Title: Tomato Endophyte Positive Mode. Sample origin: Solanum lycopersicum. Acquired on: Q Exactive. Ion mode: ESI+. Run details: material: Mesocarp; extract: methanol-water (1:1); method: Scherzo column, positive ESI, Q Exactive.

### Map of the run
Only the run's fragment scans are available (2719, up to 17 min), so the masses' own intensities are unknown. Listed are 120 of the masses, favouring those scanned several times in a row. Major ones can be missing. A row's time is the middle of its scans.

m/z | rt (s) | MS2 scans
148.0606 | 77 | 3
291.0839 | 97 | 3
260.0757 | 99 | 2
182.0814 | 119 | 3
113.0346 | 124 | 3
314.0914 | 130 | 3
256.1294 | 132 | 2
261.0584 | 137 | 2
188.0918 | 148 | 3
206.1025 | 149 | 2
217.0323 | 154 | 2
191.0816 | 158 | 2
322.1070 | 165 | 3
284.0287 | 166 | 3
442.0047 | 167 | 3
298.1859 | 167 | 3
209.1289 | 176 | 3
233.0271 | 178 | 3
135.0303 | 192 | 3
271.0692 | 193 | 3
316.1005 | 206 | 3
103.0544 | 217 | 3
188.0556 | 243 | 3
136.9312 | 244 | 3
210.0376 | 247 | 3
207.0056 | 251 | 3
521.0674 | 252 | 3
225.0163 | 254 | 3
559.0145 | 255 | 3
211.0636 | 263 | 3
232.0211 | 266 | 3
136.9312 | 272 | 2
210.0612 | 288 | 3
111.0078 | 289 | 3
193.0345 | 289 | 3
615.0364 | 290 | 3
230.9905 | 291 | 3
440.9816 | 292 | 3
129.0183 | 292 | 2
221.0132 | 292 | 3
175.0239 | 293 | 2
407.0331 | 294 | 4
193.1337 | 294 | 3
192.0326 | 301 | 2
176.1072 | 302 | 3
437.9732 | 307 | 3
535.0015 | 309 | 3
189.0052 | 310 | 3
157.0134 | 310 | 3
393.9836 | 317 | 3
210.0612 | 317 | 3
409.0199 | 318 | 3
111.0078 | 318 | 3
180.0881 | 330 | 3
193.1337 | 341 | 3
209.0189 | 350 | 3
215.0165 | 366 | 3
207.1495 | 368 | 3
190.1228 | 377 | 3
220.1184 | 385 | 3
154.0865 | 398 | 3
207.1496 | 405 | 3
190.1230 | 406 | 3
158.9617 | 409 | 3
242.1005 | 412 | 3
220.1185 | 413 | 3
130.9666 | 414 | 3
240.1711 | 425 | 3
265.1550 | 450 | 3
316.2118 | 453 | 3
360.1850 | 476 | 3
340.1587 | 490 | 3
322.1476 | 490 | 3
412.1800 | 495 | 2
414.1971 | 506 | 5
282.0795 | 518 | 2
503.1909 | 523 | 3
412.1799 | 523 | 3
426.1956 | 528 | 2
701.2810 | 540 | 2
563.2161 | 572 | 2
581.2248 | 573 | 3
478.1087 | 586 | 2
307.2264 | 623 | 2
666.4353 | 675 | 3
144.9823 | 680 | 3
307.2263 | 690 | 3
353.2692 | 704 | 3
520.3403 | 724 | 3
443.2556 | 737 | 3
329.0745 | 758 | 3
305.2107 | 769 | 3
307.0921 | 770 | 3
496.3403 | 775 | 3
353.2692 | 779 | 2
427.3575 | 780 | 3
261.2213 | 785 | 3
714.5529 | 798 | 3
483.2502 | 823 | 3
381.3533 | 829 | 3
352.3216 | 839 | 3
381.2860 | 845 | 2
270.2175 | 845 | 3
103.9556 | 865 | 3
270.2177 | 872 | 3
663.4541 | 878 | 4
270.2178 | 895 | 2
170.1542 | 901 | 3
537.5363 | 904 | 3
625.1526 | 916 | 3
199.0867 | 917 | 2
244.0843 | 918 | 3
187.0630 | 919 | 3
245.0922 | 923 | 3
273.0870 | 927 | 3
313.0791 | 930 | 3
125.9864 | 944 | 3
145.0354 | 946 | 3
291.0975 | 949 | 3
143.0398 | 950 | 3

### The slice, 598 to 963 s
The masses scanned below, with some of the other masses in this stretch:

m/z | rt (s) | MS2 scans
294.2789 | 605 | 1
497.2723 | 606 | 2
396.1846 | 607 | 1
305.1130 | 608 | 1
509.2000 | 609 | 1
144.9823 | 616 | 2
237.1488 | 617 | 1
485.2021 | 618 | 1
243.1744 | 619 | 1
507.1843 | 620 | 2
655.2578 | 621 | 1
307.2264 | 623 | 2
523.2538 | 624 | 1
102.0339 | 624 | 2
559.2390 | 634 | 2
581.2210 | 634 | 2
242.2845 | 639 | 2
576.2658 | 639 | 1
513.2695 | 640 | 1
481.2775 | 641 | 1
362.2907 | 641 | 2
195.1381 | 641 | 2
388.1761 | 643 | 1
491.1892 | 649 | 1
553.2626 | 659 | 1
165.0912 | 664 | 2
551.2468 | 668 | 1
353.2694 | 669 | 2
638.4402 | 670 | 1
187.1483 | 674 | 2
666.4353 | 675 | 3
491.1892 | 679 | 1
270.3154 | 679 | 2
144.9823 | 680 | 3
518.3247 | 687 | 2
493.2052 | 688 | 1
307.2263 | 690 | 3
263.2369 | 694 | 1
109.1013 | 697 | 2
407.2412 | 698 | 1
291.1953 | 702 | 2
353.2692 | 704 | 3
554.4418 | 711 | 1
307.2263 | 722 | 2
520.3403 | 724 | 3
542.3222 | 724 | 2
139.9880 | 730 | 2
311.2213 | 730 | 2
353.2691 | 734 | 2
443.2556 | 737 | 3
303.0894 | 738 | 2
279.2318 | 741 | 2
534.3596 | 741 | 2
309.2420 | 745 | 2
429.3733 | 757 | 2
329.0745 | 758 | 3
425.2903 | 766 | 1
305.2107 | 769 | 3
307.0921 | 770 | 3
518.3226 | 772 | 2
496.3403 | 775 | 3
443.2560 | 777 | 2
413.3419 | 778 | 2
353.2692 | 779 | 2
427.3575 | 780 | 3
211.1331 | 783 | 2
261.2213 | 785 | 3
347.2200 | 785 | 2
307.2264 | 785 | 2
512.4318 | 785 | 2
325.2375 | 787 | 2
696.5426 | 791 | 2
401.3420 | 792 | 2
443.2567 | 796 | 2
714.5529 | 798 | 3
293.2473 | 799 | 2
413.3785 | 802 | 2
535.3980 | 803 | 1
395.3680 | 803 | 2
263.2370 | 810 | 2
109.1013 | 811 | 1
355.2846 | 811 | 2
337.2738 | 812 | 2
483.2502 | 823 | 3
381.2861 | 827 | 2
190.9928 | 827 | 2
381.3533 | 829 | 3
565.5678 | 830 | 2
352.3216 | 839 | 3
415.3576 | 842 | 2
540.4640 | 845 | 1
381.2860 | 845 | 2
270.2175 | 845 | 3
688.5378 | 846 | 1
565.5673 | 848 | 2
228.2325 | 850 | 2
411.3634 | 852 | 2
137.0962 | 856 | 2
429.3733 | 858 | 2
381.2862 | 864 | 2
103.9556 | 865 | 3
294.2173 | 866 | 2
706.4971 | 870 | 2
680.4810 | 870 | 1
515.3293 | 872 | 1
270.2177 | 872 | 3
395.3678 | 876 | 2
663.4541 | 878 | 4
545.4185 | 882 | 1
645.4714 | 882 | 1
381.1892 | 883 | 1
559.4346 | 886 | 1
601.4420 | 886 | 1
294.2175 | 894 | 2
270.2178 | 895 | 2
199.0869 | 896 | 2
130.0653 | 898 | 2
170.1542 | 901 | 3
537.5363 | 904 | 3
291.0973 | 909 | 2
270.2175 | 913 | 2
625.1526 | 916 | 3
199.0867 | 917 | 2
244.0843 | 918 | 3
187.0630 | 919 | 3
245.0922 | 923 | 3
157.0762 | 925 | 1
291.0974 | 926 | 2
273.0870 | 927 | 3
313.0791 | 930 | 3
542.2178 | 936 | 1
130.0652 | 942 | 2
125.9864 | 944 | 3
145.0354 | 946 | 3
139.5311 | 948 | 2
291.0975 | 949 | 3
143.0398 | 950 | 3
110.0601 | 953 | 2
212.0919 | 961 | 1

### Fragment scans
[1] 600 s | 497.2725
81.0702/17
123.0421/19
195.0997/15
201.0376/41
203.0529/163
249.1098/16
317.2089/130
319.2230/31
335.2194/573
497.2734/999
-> Likely formula C24H42O9 ([M+Na]+, ion C24H42NaO9+).
Peak formulas, by exact mass: 497.2734 C24H42NaO9+ precursor; 335.2194 C18H32NaO4+; 317.2089 C18H30NaO3+; 203.0529 C6H12NaO6+; 201.0376 C6H10NaO6+

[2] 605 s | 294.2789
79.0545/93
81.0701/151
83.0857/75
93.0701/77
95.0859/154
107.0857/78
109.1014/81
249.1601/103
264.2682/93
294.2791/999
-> A weak lead: SPB 19:2;O2, C19H37NO2, [M+H-H2O]+.
Peak formulas, by exact mass: 294.2791 C19H36NO+ precursor; 264.2682 C18H34N+ (loss of CH2O); 109.1014 C8H13+; 107.0857 C8H11+; 95.0859 C7H11+; 93.0701 C7H9+; 83.0857 C6H11+; 81.0701 C6H9+; 79.0545 C6H7+

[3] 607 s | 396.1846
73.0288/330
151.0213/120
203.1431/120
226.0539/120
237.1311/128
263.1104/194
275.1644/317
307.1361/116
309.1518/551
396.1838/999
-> Candidate ion formulas, none certain: C20H30NO5S+ 0.89. The first would be C20H29NO5S as [M+H]+. Assuming C20H30NO5S+: fragment formulas: 309.1518 C17H25O3S+, 307.1361 C17H23O3S+, 275.1644 C17H23O3+, 263.1104 C15H19O2S+, 237.1311 C14H21OS+, 226.0539 C10H12NO3S+, 203.1431 C14H19O+, 151.0213 C8H7OS+, 73.0288 C3H5O2+.

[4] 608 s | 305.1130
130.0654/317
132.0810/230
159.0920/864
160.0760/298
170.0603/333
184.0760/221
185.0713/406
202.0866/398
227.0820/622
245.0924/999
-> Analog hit: 3-hydroxybutyroyl tryptophan | CC(O)CC(=O)NC(Cc1c[nH]c2ccccc12)C(=O)O | [M+H]+ | delta +13.9793 | +O -H2. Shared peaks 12, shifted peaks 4. Ion C15H17N2O5+, neutral C15H16N2O5. The link is tentative.
Peak formulas, by exact mass: 245.0924 C13H13N2O3+ (loss of C2H4O2); 202.0866 C12H12NO2+; 185.0713 C11H9N2O+; 184.0760 C12H10NO+; 170.0603 C11H8NO+; 160.0760 C10H10NO+; 159.0920 C10H11N2+; 132.0810 C9H10N+; 130.0654 C9H8N+

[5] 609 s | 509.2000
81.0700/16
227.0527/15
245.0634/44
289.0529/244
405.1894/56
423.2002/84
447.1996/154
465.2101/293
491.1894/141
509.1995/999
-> Likely formula C23H34O11 ([M+Na]+, ion C23H34NaO11+).
Peak formulas, by exact mass: 509.1995 C23H34NaO11+ precursor; 491.1894 C23H32NaO10+ (loss of H2O); 465.2101 C22H34NaO9+ (loss of CO2); 447.1996 C22H32NaO8+ (loss of CH2O3); 423.2002 C20H32NaO8+ (loss of C3H2O3); 289.0529 C9H14NaO9+; 245.0634 C8H14NaO7+; 227.0527 C8H12NaO6+; 81.0700 C6H9+

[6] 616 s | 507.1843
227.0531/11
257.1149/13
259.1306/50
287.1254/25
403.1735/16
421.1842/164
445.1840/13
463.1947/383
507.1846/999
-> Likely formula C23H32O11 ([M+Na]+, ion C23H32NaO11+).
Peak formulas, by exact mass: 507.1846 C23H32NaO11+ precursor; 463.1947 C22H32NaO9+ (loss of CO2); 421.1842 C20H30NaO8+ (loss of C3H2O3); 403.1735 C20H28NaO7+; 287.1254 C15H20NaO4+; 259.1306 C14H20NaO3+

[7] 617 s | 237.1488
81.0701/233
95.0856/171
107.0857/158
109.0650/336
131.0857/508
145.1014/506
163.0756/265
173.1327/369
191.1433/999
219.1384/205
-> Level 3: related to the [M+H]+ ion of parthenolide, C=C1C(=O)OC2C1CCC(C)=CCCC1(C)OC21, with -C (-12.0000 Da). 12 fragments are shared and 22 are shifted. So [M+H]+ of C14H20O3. The scaffold is a hypothesis.
Peak formulas, by exact mass: 219.1384 C14H19O2+ (loss of H2O); 191.1433 C13H19O+ (loss of CH2O2); 173.1327 C13H17+ (loss of CH2O2 + H2O); 163.0756 C10H11O2+ (loss of C4H10O); 145.1014 C11H13+ (loss of C3H8O3); 131.0857 C10H11+; 109.0650 C7H9O+; 107.0857 C8H11+; 95.0856 C7H11+; 81.0701 C6H9+

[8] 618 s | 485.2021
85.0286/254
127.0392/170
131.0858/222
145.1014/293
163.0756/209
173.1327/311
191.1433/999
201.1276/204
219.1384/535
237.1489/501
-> Elutes with scan 6, and together they fit one molecule, C23H32O11, as [M+Na]+ there and [M+H]+ here. That would make the ion C23H33O11+.
Peak formulas, by exact mass: 237.1489 C14H21O3+; 219.1384 C14H19O2+; 201.1276 C14H17O+; 191.1433 C13H19O+; 173.1327 C13H17+; 163.0756 C10H11O2+; 145.1014 C11H13+; 131.0858 C10H11+; 127.0392 C6H7O3+; 85.0286 C4H5O2+

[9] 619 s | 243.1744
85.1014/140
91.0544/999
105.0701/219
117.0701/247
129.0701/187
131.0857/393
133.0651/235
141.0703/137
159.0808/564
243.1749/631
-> Ion formula C17H23O+; adduct and structure open.
Peak formulas, by exact mass: 243.1749 C17H23O+ precursor; 159.0808 C11H11O+ (loss of C6H12); 141.0703 C11H9+; 133.0651 C9H9O+; 131.0857 C10H11+; 129.0701 C10H9+; 117.0701 C9H9+; 105.0701 C8H9+; 91.0544 C7H7+; 85.1014 C6H13+

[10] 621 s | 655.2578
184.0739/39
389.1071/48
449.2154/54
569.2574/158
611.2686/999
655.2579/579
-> Likely formula C29H44O15 ([M+Na]+, ion C29H44NaO15+).
Peak formulas, by exact mass: 655.2579 C29H44NaO15+ precursor; 611.2686 C28H44NaO13+ (loss of CO2); 569.2574 C26H42NaO12+ (loss of C3H2O3)

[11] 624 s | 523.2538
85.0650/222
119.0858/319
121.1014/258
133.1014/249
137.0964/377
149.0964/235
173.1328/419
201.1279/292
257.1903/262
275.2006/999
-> Ion formula C27H39O10+; adduct and structure open.
Peak formulas, by exact mass: 275.2006 C18H27O2+; 257.1903 C18H25O+; 201.1279 C14H17O+; 173.1328 C13H17+; 149.0964 C10H13O+; 137.0964 C9H13O+; 133.1014 C10H13+; 121.1014 C9H13+; 119.0858 C9H11+; 85.0650 C5H9O+

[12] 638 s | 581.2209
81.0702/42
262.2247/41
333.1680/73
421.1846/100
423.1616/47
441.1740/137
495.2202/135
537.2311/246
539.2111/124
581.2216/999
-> Likely formula C26H38O13 ([M+Na]+, ion C26H38NaO13+).
Peak formulas, by exact mass: 581.2216 C26H38NaO13+ precursor; 539.2111 C24H36NaO12+ (loss of C2H2O); 537.2311 C25H38NaO11+ (loss of CO2); 495.2202 C23H36NaO10+ (loss of C3H2O3); 423.1616 C19H28NaO9+; 333.1680 C17H26NaO5+; 81.0702 C6H9+

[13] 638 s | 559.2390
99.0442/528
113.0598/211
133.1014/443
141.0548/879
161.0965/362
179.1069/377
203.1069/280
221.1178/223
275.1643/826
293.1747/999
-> Appears at about the same time as scan 12, and together they fit one molecule, C26H38O13, as [M+Na]+ there and [M+H]+ here. So this ion is probably C26H39O13+.
Peak formulas, by exact mass: 293.1747 C17H25O4+; 275.1643 C17H23O3+; 221.1178 C13H17O3+; 203.1069 C13H15O2+; 179.1069 C11H15O2+; 161.0965 C11H13O+; 141.0548 C7H9O3+; 133.1014 C10H13+; 113.0598 C6H9O2+; 99.0442 C5H7O2+

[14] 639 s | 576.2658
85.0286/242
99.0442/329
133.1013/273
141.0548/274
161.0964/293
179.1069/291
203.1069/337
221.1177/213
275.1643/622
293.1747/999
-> Appears at about the same time as scan 12, and together they fit one molecule, C26H38O13, as [M+Na]+ there and [M+NH4]+ here. That would make the ion C26H42NO13+.
Peak formulas, by exact mass: 293.1747 C17H25O4+; 275.1643 C17H23O3+; 221.1177 C13H17O3+; 203.1069 C13H15O2+; 179.1069 C11H15O2+; 161.0964 C11H13O+; 141.0548 C7H9O3+; 133.1013 C10H13+; 99.0442 C5H7O2+; 85.0286 C4H5O2+

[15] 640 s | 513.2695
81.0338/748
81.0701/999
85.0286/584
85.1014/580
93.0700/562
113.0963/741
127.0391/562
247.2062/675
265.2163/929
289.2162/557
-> Ion formula C26H41O10+; adduct and structure open.
Peak formulas, by exact mass: 289.2162 C19H29O2+; 265.2163 C17H29O2+; 247.2062 C17H27O+; 127.0391 C6H7O3+; 113.0963 C7H13O+; 93.0700 C7H9+; 85.1014 C6H13+; 85.0286 C4H5O2+; 81.0701 C6H9+; 81.0338 C5H5O+

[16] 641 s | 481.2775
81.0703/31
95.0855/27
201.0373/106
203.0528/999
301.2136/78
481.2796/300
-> Likely formula C24H42O8 ([M+Na]+, ion C24H42NaO8+).
Peak formulas, by exact mass: 481.2796 C24H42NaO8+ precursor; 301.2136 C18H30NaO2+; 203.0528 C6H12NaO6+; 201.0373 C6H10NaO6+

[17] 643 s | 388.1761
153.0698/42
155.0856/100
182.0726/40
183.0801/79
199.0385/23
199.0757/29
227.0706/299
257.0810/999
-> Ion formula C21H26NO6+; adduct and structure open.
Peak formulas, by exact mass: 257.0810 C15H13O4+; 227.0706 C14H11O3+; 183.0801 C13H11O+; 155.0856 C12H11+; 153.0698 C12H9+

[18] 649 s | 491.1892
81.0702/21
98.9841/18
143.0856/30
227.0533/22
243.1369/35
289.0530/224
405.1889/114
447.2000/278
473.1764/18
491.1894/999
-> Likely formula C23H32O10 ([M+Na]+, ion C23H32NaO10+).
Peak formulas, by exact mass: 491.1894 C23H32NaO10+ precursor; 473.1764 C23H30NaO9+ (loss of H2O); 447.2000 C22H32NaO8+ (loss of CO2); 405.1889 C20H30NaO7+ (loss of C3H2O3); 289.0530 C9H14NaO9+; 243.1369 C14H20NaO2+; 227.0533 C8H12NaO6+; 143.0856 C11H11+; 81.0702 C6H9+

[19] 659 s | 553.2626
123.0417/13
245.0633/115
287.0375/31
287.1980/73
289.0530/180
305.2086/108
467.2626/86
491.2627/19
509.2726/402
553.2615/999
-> Likely formula C26H42O11 ([M+Na]+, ion C26H42NaO11+).
Peak formulas, by exact mass: 553.2615 C26H42NaO11+ precursor; 509.2726 C25H42NaO9+ (loss of CO2); 491.2627 C25H40NaO8+ (loss of CH2O3); 467.2626 C23H40NaO8+ (loss of C3H2O3); 305.2086 C17H30NaO3+; 289.0530 C9H14NaO9+; 287.1980 C17H28NaO2+; 287.0375 C9H12NaO9+; 245.0633 C8H14NaO7+

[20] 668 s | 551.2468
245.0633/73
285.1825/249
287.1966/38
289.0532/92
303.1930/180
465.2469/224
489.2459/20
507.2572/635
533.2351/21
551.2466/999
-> Likely formula C26H40O11 ([M+Na]+, ion C26H40NaO11+).
Peak formulas, by exact mass: 551.2466 C26H40NaO11+ precursor; 507.2572 C25H40NaO9+ (loss of CO2); 465.2469 C23H38NaO8+ (loss of C3H2O3); 303.1930 C17H28NaO3+; 289.0532 C9H14NaO9+; 285.1825 C17H26NaO2+; 245.0633 C8H14NaO7+

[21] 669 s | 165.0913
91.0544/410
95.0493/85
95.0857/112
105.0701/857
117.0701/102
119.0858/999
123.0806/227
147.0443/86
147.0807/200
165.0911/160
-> Ion formula C10H13O2+; adduct and structure open.
Peak formulas, by exact mass: 165.0911 C10H13O2+ precursor; 147.0807 C10H11O+ (loss of H2O); 123.0806 C8H11O+ (loss of C2H2O); 119.0858 C9H11+ (loss of CH2O2); 117.0701 C9H9+ (loss of CH4O2); 105.0701 C8H9+ (loss of C2H4O2); 95.0857 C7H11+ (loss of C3H2O2); 95.0493 C6H7O+ (loss of C4H6O); 91.0544 C7H7+ (loss of C3H6O2)

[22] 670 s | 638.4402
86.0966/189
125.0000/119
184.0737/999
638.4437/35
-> Ion formula C32H65NO9P+; adduct and structure open. Class: Glycerophospholipids.
Peak formulas, by exact mass: 638.4437 C32H65NO9P+ precursor; 184.0737 C5H15NO4P+; 125.0000 C2H6O4P+; 86.0966 C5H12N+

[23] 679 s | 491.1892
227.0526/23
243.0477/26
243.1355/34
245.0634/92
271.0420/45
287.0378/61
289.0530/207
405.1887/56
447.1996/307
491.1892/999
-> Likely formula C23H32O10 ([M+Na]+, ion C23H32NaO10+).
Peak formulas, by exact mass: 491.1892 C23H32NaO10+ precursor; 447.1996 C22H32NaO8+ (loss of CO2); 405.1887 C20H30NaO7+ (loss of C3H2O3); 289.0530 C9H14NaO9+; 287.0378 C9H12NaO9+; 271.0420 C9H12NaO8+; 245.0634 C8H14NaO7+; 243.1355 C14H20NaO2+; 243.0477 C8H12NaO7+; 227.0526 C8H12NaO6+

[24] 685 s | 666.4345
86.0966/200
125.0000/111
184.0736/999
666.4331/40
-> A weak lead: PC 25:1;O2, C33H64NO10P, [M+H]+.
Peak formulas, by exact mass: 666.4331 C33H65NO10P+ precursor; 184.0736 C5H15NO4P+; 125.0000 C2H6O4P+; 86.0966 C5H12N+

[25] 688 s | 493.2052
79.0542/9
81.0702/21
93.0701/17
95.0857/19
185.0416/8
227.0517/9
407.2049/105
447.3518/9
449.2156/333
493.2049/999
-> Likely formula C23H34O10 ([M+Na]+, ion C23H34NaO10+).
Peak formulas, by exact mass: 493.2049 C23H34NaO10+ precursor; 449.2156 C22H34NaO8+ (loss of CO2); 407.2049 C20H32NaO7+ (loss of C3H2O3); 95.0857 C7H11+; 93.0701 C7H9+; 81.0702 C6H9+

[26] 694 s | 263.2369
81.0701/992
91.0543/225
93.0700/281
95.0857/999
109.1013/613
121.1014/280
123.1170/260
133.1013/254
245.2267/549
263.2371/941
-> Ion formula C18H31O+; adduct and structure open. Class: Fatty Acyls.
Peak formulas, by exact mass: 263.2371 C18H31O+ precursor; 245.2267 C18H29+ (loss of H2O); 133.1013 C10H13+; 123.1170 C9H15+; 121.1014 C9H13+; 109.1013 C8H13+; 95.0857 C7H11+; 93.0700 C7H9+; 91.0543 C7H7+; 81.0701 C6H9+

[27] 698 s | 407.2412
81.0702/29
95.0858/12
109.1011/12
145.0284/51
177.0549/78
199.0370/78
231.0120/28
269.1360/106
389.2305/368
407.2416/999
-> Likely formula C21H36O6 ([M+Na]+, ion C21H36NaO6+).
Peak formulas, by exact mass: 407.2416 C21H36NaO6+ precursor; 389.2305 C21H34NaO5+ (loss of H2O); 269.1360 C12H22NaO5+; 177.0549 C10H9O3+; 145.0284 C9H5O2+; 81.0702 C6H9+

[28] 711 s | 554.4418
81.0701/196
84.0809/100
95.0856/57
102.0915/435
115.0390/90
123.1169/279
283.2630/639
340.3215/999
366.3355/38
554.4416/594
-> Ion formula C32H60NO6+; adduct and structure open. Class: Fatty Acyls.
Peak formulas, by exact mass: 554.4416 C32H60NO6+ precursor; 340.3215 C21H42NO2+; 283.2630 C18H35O2+; 123.1169 C9H15+; 115.0390 C5H7O3+; 102.0915 C5H12NO+; 95.0856 C7H11+; 84.0809 C5H10N+; 81.0701 C6H9+

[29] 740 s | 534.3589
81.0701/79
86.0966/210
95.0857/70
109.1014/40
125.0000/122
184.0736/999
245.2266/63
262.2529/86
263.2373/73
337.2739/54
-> Lipid: LPC 19:2 (C27H52NO7P, [M+H]+).
Peak formulas, by exact mass: 337.2739 C21H37O3+; 263.2373 C18H31O+; 262.2529 C18H32N+; 245.2266 C18H29+; 184.0736 C5H15NO4P+; 125.0000 C2H6O4P+; 109.1014 C8H13+; 95.0857 C7H11+; 86.0966 C5H12N+; 81.0701 C6H9+

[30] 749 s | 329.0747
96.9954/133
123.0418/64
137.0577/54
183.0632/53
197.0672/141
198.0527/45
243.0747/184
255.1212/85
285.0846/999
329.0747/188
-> Likely formula C14H14N2O6 ([M+Na]+, ion C14H14N2NaO6+).
Peak formulas, by exact mass: 329.0747 C14H14N2NaO6+ precursor; 285.0846 C13H14N2NaO4+ (loss of CO2); 243.0747 C11H12N2NaO3+ (loss of C3H2O3); 198.0527 C10H9NNaO2+; 137.0577 C6H10NaO2+; 123.0418 C5H8NaO2+

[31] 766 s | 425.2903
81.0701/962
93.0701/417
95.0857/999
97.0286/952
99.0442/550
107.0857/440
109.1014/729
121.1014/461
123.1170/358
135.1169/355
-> Ion formula C24H41O6+; adduct and structure open.
Peak formulas, by exact mass: 135.1169 C10H15+; 123.1170 C9H15+; 121.1014 C9H13+; 109.1014 C8H13+; 107.0857 C8H11+; 99.0442 C5H7O2+; 97.0286 C5H5O2+; 95.0857 C7H11+; 93.0701 C7H9+; 81.0701 C6H9+

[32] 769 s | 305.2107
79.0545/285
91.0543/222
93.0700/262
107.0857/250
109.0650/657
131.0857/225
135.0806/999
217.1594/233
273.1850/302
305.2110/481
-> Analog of nandrolone (CC12CCC3C4=C(CCC3C1CCC2O)CC(=O)CC4); mass difference +30.0106, +CH2O. 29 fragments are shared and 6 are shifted. Likely C19H28O3, observed as [M+H]+. The formula is firmer than the structure.
Peak formulas, by exact mass: 305.2110 C19H29O3+ precursor; 217.1594 C15H21O+ (loss of C4H8O2); 135.0806 C9H11O+; 131.0857 C10H11+; 109.0650 C7H9O+; 107.0857 C8H11+; 93.0700 C7H9+; 91.0543 C7H7+; 79.0545 C6H7+

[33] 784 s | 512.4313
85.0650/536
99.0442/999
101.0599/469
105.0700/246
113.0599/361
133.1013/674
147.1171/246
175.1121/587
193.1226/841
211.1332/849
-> Likely formula C30H54O5 ([M+NH4]+, ion C30H58NO5+).
Peak formulas, by exact mass: 211.1332 C12H19O3+; 193.1226 C12H17O2+; 175.1121 C12H15O+; 147.1171 C11H15+; 133.1013 C10H13+; 113.0599 C6H9O2+; 105.0700 C8H9+; 101.0599 C5H9O2+; 99.0442 C5H7O2+; 85.0650 C5H9O+

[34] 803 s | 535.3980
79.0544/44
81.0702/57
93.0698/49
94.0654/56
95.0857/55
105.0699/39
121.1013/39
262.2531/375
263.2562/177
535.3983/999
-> Fragments with one fitting formula: 121.1013 C9H13+, 105.0699 C8H9+, 95.0857 C7H11+, 94.0654 C6H8N+, 93.0698 C7H9+, 81.0702 C6H9+, 79.0544 C6H7+.

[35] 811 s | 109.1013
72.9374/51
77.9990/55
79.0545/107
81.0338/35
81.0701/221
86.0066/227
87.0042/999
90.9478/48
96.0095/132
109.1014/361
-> Ion formula C8H13+; adduct and structure open. A better scan would help confirm this. Much of the strong signal is not assigned to this ion.

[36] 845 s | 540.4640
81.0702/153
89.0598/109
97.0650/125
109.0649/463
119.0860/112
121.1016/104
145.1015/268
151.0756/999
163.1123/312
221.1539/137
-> Candidate ion formulas, none certain: C32H62NO5+ 0.84. The first would be C32H58O5 as [M+NH4]+. Assuming C32H62NO5+: fragment formulas: 221.1539 C14H21O2+, 163.1123 C11H15O+, 151.0756 C9H11O2+, 145.1015 C11H13+, 121.1016 C9H13+, 119.0860 C9H11+, 109.0649 C7H9O+, 97.0650 C6H9O+, 81.0702 C6H9+.

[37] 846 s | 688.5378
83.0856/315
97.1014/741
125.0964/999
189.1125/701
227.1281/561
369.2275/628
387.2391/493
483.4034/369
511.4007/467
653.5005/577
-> Best ion formula, uncertain: C38H74NO9+.
Peak formulas, by exact mass: 653.5005 C38H69O8+ (loss of H2O + NH3); 511.4007 C30H55O6+; 483.4034 C29H55O5+; 387.2391 C20H35O7+; 369.2275 C20H33O6+; 227.1281 C12H19O4+; 189.1125 C9H17O4+; 125.0964 C8H13O+; 97.1014 C7H13+; 83.0856 C6H11+

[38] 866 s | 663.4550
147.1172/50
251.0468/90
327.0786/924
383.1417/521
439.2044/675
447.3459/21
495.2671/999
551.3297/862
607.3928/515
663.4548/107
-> Losses from the precursor: C4H8 to 607.3928. Candidate ion formulas, none certain: C42H64O4P+ 0.51. The first would be C42H63O4P as [M+H]+. Assuming C42H64O4P+: fragments: 607.3928 C38H56O4P+, 551.3297 C34H48O4P+, 495.2671 C30H40O4P+, 439.2044 C26H32O4P+, 383.1417 C22H24O4P+, 327.0786 C18H16O4P+, 251.0468 C12H12O4P+, 147.1172 C11H15+.

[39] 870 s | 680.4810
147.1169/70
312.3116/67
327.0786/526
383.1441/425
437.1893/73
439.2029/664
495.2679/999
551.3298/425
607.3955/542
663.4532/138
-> [M+NH4]+ of C42H63O4P, probably Tris(2,4-di-tert-butylphenyl)phosphate, CC(C)(C)c1ccc(OP(=O)(Oc2ccc(C(C)(C)C)cc2C(C)(C)C)Oc2ccc(C(C)(C)C)cc2C(C)(C)C)c(C(C)(C)C)c1. Class: Organic phosphoric acids and derivatives.
Candidates for C42H63O4P [M+NH4]+, with the chance of each: Tris(2,4-di-tert-butylphenyl)phosphate, CC(C)(C)c1ccc(OP(=O)(Oc2ccc(C(C)(C)C)cc2C(C)(C)C)Oc2ccc(C(C)(C)C)cc2C(C)(C)C)c(C(C)(C)C)c1, p=83%; other, p=17%
Peak formulas, by exact mass: 663.4532 C42H64O4P+ (loss of NH3); 607.3955 C38H56O4P+ (loss of C4H11N); 551.3298 C34H48O4P+; 495.2679 C30H40O4P+; 439.2029 C26H32O4P+; 327.0786 C18H16O4P+; 147.1169 C11H15+

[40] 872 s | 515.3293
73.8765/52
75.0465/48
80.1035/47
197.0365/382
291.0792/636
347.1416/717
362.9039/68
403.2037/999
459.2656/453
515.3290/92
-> Likely formula C31H47O4P ([M+H]+, ion C31H48O4P+).
Peak formulas, by exact mass: 515.3290 C31H48O4P+ precursor; 459.2656 C27H40O4P+ (loss of C4H8); 403.2037 C23H32O4P+; 347.1416 C19H24O4P+; 291.0792 C15H16O4P+; 197.0365 C9H10O3P+

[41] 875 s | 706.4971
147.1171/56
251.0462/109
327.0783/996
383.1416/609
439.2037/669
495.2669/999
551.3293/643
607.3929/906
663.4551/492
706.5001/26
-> Fragments with one fitting formula: 147.1171 C11H15+. Candidate ion formulas, none certain: C44H69NO4P+ 0.09.

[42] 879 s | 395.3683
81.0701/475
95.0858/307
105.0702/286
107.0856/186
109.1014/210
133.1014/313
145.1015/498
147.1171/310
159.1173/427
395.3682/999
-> Best ion formula, uncertain: C29H47+. Class: Steroids and steroid derivatives.
Candidates, with the chance of each: Ikshusterol, CCC(CCC(C)C1CCC2C3C(O)C=C4CC(O)CCC4(C)C3CCC12C)C(C)C as [M+H-2H2O]+, p=19%; Stigmast-4-ene-3,6-diol, CCC(CCC(C)C1CCC2C3CC(O)C4=CC(O)CCC4(C)C3CCC12C)C(C)C as [M+H-2H2O]+, p=4%; CCC(CCC(C)C1CCC2C3C=CC4=CC=CCC4(C)C3CCC12C)C(C)C as [M+H]+, p=4%; other, p=73%
Peak formulas, by exact mass: 395.3682 C29H47+ precursor; 159.1173 C12H15+; 147.1171 C11H15+; 145.1015 C11H13+; 133.1014 C10H13+; 109.1014 C8H13+; 107.0856 C8H11+; 105.0702 C8H9+; 95.0858 C7H11+; 81.0701 C6H9+

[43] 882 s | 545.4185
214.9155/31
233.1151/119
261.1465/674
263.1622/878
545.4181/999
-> Best ion formula, uncertain: C32H58NaO5+.
Peak formulas, by exact mass: 545.4181 C32H58NaO5+ precursor; 263.1622 C14H24NaO3+; 261.1465 C14H22NaO3+; 233.1151 C12H18NaO3+

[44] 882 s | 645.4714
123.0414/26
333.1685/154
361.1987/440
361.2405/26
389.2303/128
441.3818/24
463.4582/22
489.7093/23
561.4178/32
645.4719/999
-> Best ion formula, uncertain: C37H66NaO7+.
Peak formulas, by exact mass: 645.4719 C37H66NaO7+ precursor; 561.4178 C34H57O6+; 389.2303 C21H34NaO5+; 361.1987 C19H30NaO5+; 123.0414 C5H8NaO2+

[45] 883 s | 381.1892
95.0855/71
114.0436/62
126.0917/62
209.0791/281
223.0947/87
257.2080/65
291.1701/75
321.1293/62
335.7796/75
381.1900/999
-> Best ion formula, uncertain: C18H30NaO7+. A better scan would help confirm this.
Peak formulas, by exact mass: 381.1900 C18H30NaO7+ precursor; 223.0947 C10H16NaO4+; 209.0791 C9H14NaO4+; 95.0855 C7H11+

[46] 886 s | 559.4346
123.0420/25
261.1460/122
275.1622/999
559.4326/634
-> Candidate ion formulas, none certain: C33H60NaO5+ 0.09.

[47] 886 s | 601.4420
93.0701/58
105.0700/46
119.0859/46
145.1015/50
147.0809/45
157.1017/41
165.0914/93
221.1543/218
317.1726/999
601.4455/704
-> Fragments with one fitting formula: 93.0701 C7H9+. Candidate ion formulas, none certain: C32H61N2O8+ 0.19.

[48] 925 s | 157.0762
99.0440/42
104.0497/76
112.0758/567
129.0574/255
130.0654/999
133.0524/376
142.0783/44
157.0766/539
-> Best ion formula, uncertain: C10H9N2+.
Peak formulas, by exact mass: 157.0766 C10H9N2+ precursor; 130.0654 C9H8N+ (loss of HCN); 129.0574 C9H7N+•; 104.0497 C7H6N+ (loss of C3H3N)

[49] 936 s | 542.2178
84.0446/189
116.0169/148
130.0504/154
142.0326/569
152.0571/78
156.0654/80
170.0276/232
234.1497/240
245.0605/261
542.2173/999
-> Fragments with one fitting formula: 130.0504 C5H8NO3+, 84.0446 C4H6NO+. Commonly read as 84.0446 (glutamate or glutamine fragment), though other structures fit.

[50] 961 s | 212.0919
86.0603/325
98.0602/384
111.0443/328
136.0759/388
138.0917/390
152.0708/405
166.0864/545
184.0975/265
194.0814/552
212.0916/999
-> Ion formula C10H14NO4+; adduct and structure open. A better scan would help confirm this.
Peak formulas, by exact mass: 212.0916 C10H14NO4+ precursor; 194.0814 C10H12NO3+ (loss of H2O); 184.0975 C9H14NO3+ (loss of CO); 166.0864 C9H12NO2+ (loss of CH2O2); 152.0708 C8H10NO2+ (loss of C2H4O2); 138.0917 C8H12NO+ (loss of C2H2O3); 136.0759 C8H10NO+ (loss of C2H4O3); 111.0443 C6H7O2+; 98.0602 C5H8NO+; 86.0603 C4H8NO+

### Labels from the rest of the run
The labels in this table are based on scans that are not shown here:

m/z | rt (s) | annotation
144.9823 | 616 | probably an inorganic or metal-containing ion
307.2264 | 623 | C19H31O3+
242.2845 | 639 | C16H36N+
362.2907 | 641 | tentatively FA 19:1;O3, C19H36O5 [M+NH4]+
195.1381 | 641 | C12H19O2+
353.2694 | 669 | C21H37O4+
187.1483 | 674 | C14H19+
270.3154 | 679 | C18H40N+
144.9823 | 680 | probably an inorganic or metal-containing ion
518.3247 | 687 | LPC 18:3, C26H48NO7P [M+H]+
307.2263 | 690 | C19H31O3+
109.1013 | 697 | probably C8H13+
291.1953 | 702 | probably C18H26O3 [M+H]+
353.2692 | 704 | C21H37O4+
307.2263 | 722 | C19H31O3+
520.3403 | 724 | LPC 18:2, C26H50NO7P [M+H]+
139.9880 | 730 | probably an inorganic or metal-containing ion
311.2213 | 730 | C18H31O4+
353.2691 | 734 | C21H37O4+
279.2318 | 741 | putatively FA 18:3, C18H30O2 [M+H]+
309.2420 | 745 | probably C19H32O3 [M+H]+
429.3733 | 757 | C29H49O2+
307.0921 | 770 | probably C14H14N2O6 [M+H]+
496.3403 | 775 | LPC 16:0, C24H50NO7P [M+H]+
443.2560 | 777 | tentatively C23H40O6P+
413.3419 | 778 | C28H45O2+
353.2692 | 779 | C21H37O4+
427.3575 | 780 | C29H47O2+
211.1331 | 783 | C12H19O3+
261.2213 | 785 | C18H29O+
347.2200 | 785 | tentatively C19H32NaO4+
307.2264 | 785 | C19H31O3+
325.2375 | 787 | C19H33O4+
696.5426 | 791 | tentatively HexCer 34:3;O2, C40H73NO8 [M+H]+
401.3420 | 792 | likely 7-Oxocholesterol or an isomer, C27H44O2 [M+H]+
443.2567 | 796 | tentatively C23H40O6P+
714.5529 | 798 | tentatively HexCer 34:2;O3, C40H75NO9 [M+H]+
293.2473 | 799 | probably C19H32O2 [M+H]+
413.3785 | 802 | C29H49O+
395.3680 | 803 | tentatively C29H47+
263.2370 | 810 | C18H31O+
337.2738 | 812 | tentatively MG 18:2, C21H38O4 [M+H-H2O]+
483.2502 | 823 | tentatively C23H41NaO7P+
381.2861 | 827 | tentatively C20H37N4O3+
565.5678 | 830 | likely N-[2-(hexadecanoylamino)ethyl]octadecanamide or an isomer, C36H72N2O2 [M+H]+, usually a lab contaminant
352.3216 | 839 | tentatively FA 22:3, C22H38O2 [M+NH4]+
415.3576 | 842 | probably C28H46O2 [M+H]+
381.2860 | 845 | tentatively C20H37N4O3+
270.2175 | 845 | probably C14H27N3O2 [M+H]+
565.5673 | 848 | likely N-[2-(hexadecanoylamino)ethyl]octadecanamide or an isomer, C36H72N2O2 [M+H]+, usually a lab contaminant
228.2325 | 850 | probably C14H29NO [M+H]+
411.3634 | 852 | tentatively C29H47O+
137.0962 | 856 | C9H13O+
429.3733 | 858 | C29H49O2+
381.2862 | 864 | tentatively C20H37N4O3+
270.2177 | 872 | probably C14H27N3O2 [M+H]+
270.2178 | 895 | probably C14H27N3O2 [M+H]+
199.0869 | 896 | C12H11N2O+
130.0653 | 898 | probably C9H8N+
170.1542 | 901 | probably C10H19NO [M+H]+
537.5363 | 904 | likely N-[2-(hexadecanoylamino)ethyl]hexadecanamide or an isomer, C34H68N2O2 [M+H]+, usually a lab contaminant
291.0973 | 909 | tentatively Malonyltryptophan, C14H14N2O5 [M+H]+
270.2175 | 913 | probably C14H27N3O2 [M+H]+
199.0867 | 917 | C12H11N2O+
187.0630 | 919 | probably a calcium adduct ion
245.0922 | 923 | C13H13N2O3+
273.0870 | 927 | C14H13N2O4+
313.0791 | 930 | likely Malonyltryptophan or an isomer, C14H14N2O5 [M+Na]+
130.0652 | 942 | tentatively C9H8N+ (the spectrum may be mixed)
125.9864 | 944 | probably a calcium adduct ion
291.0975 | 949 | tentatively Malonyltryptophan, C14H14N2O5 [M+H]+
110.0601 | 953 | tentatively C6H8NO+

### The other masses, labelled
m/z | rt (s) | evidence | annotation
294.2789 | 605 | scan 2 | tentatively SPB 19:2;O2, C19H37NO2 [M+H-H2O]+
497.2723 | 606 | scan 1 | probably C24H42O9 [M+Na]+
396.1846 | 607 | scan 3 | no label
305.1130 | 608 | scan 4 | probably C15H16N2O5 [M+H]+
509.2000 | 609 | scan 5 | probably C23H34O11 [M+Na]+
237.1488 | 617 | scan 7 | probably C14H20O3 [M+H]+
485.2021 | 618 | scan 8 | probably C23H32O11 [M+H]+
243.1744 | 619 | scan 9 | C17H23O+
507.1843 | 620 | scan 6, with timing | probably [M+Na]+ of the molecule that gives 485.2021 (C23H32O11)
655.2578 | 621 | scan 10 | probably C29H44O15 [M+Na]+
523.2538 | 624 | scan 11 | C27H39O10+
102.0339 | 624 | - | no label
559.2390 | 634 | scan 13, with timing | probably [M+H]+ of the molecule that gives 581.2210 (C26H38O13)
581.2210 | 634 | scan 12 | probably C26H38O13 [M+Na]+
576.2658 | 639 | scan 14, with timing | probably [M+NH4]+ of the molecule that gives 581.2210 (C26H38O13)
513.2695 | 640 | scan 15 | C26H41O10+
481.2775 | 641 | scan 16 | probably C24H42O8 [M+Na]+
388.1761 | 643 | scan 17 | C21H26NO6+
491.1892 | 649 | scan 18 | probably C23H32O10 [M+Na]+
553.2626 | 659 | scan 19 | probably C26H42O11 [M+Na]+
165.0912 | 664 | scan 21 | C10H13O2+
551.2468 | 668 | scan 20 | probably C26H40O11 [M+Na]+
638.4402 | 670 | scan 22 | C32H65NO9P+
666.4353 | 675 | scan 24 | tentatively PC 25:1;O2, C33H64NO10P [M+H]+
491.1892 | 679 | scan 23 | probably C23H32O10 [M+Na]+
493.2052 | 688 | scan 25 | probably C23H34O10 [M+Na]+
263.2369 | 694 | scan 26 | C18H31O+
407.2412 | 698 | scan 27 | probably C21H36O6 [M+Na]+
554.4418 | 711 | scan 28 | C32H60NO6+
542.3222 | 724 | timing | probably [M+Na]+ of the molecule that gives 520.3403 (LPC 18:2)
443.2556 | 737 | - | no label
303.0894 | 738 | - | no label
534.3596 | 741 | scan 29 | LPC 19:2, C27H52NO7P [M+H]+
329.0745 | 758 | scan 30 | probably C14H14N2O6 [M+Na]+
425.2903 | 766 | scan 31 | C24H41O6+
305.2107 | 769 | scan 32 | probably C19H28O3 [M+H]+
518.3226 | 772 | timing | probably [M+Na]+ of the molecule that gives 496.3403 (LPC 16:0)
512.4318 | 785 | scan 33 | probably C30H54O5 [M+NH4]+
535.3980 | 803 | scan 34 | no label
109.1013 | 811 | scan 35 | probably C8H13+ (the spectrum may be mixed)
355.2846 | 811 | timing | probably [M+H]+ of the molecule that gives 337.2738 (tentatively MG 18:2)
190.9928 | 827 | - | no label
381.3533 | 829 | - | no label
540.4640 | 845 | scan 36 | no label
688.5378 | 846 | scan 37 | tentatively C38H74NO9+
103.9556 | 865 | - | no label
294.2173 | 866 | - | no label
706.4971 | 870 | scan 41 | no label
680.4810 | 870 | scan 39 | likely Tris(2,4-di-tert-butylphenyl)phosphate, C42H63O4P [M+NH4]+, usually a lab contaminant
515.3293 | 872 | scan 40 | probably C31H47O4P [M+H]+
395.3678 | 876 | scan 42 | tentatively C29H47+
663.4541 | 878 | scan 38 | no label
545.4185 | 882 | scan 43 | tentatively C32H58NaO5+
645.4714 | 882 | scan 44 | tentatively C37H66NaO7+
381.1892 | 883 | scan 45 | tentatively C18H30NaO7+
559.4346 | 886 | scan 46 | no label
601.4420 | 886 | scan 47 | no label
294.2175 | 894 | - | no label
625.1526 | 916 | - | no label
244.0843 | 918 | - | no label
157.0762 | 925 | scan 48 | tentatively C10H9N2+
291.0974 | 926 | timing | probably [M+H]+ of the molecule that gives 313.0791 (likely Malonyltryptophan or an isomer)
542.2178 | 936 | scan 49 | no label
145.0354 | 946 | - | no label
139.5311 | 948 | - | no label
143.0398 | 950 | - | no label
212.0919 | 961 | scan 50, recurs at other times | probably C10H14NO4+ (perhaps background, or a peak's tail)

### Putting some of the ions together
- At 618 s, 2 masses probably come from one molecule, C23H32O11: 485.2021 [M+H]+ and 507.1843 [M+Na]+.
- At 634 s, 3 masses probably come from one molecule, C26H38O13: 581.2210 [M+Na]+, 559.2390 [M+H]+ and 576.2658 [M+NH4]+.
- At 724 s, 2 masses probably come from one molecule, LPC 18:2 (C26H50NO7P): 520.3403 [M+H]+ and 542.3222 [M+Na]+.
- At 775 s, 2 masses probably come from one molecule, LPC 16:0 (C24H50NO7P): 496.3403 [M+H]+ and 518.3226 [M+Na]+.
- At 812 s, 2 masses probably come from one molecule, tentatively MG 18:2 (C21H38O4): 337.2738 [M+H-H2O]+ and 355.2846 [M+H]+.
- At 930 s, 2 masses probably come from one molecule, likely Malonyltryptophan or an isomer (C14H14N2O5): 313.0791 [M+Na]+ and 291.0974 [M+H]+.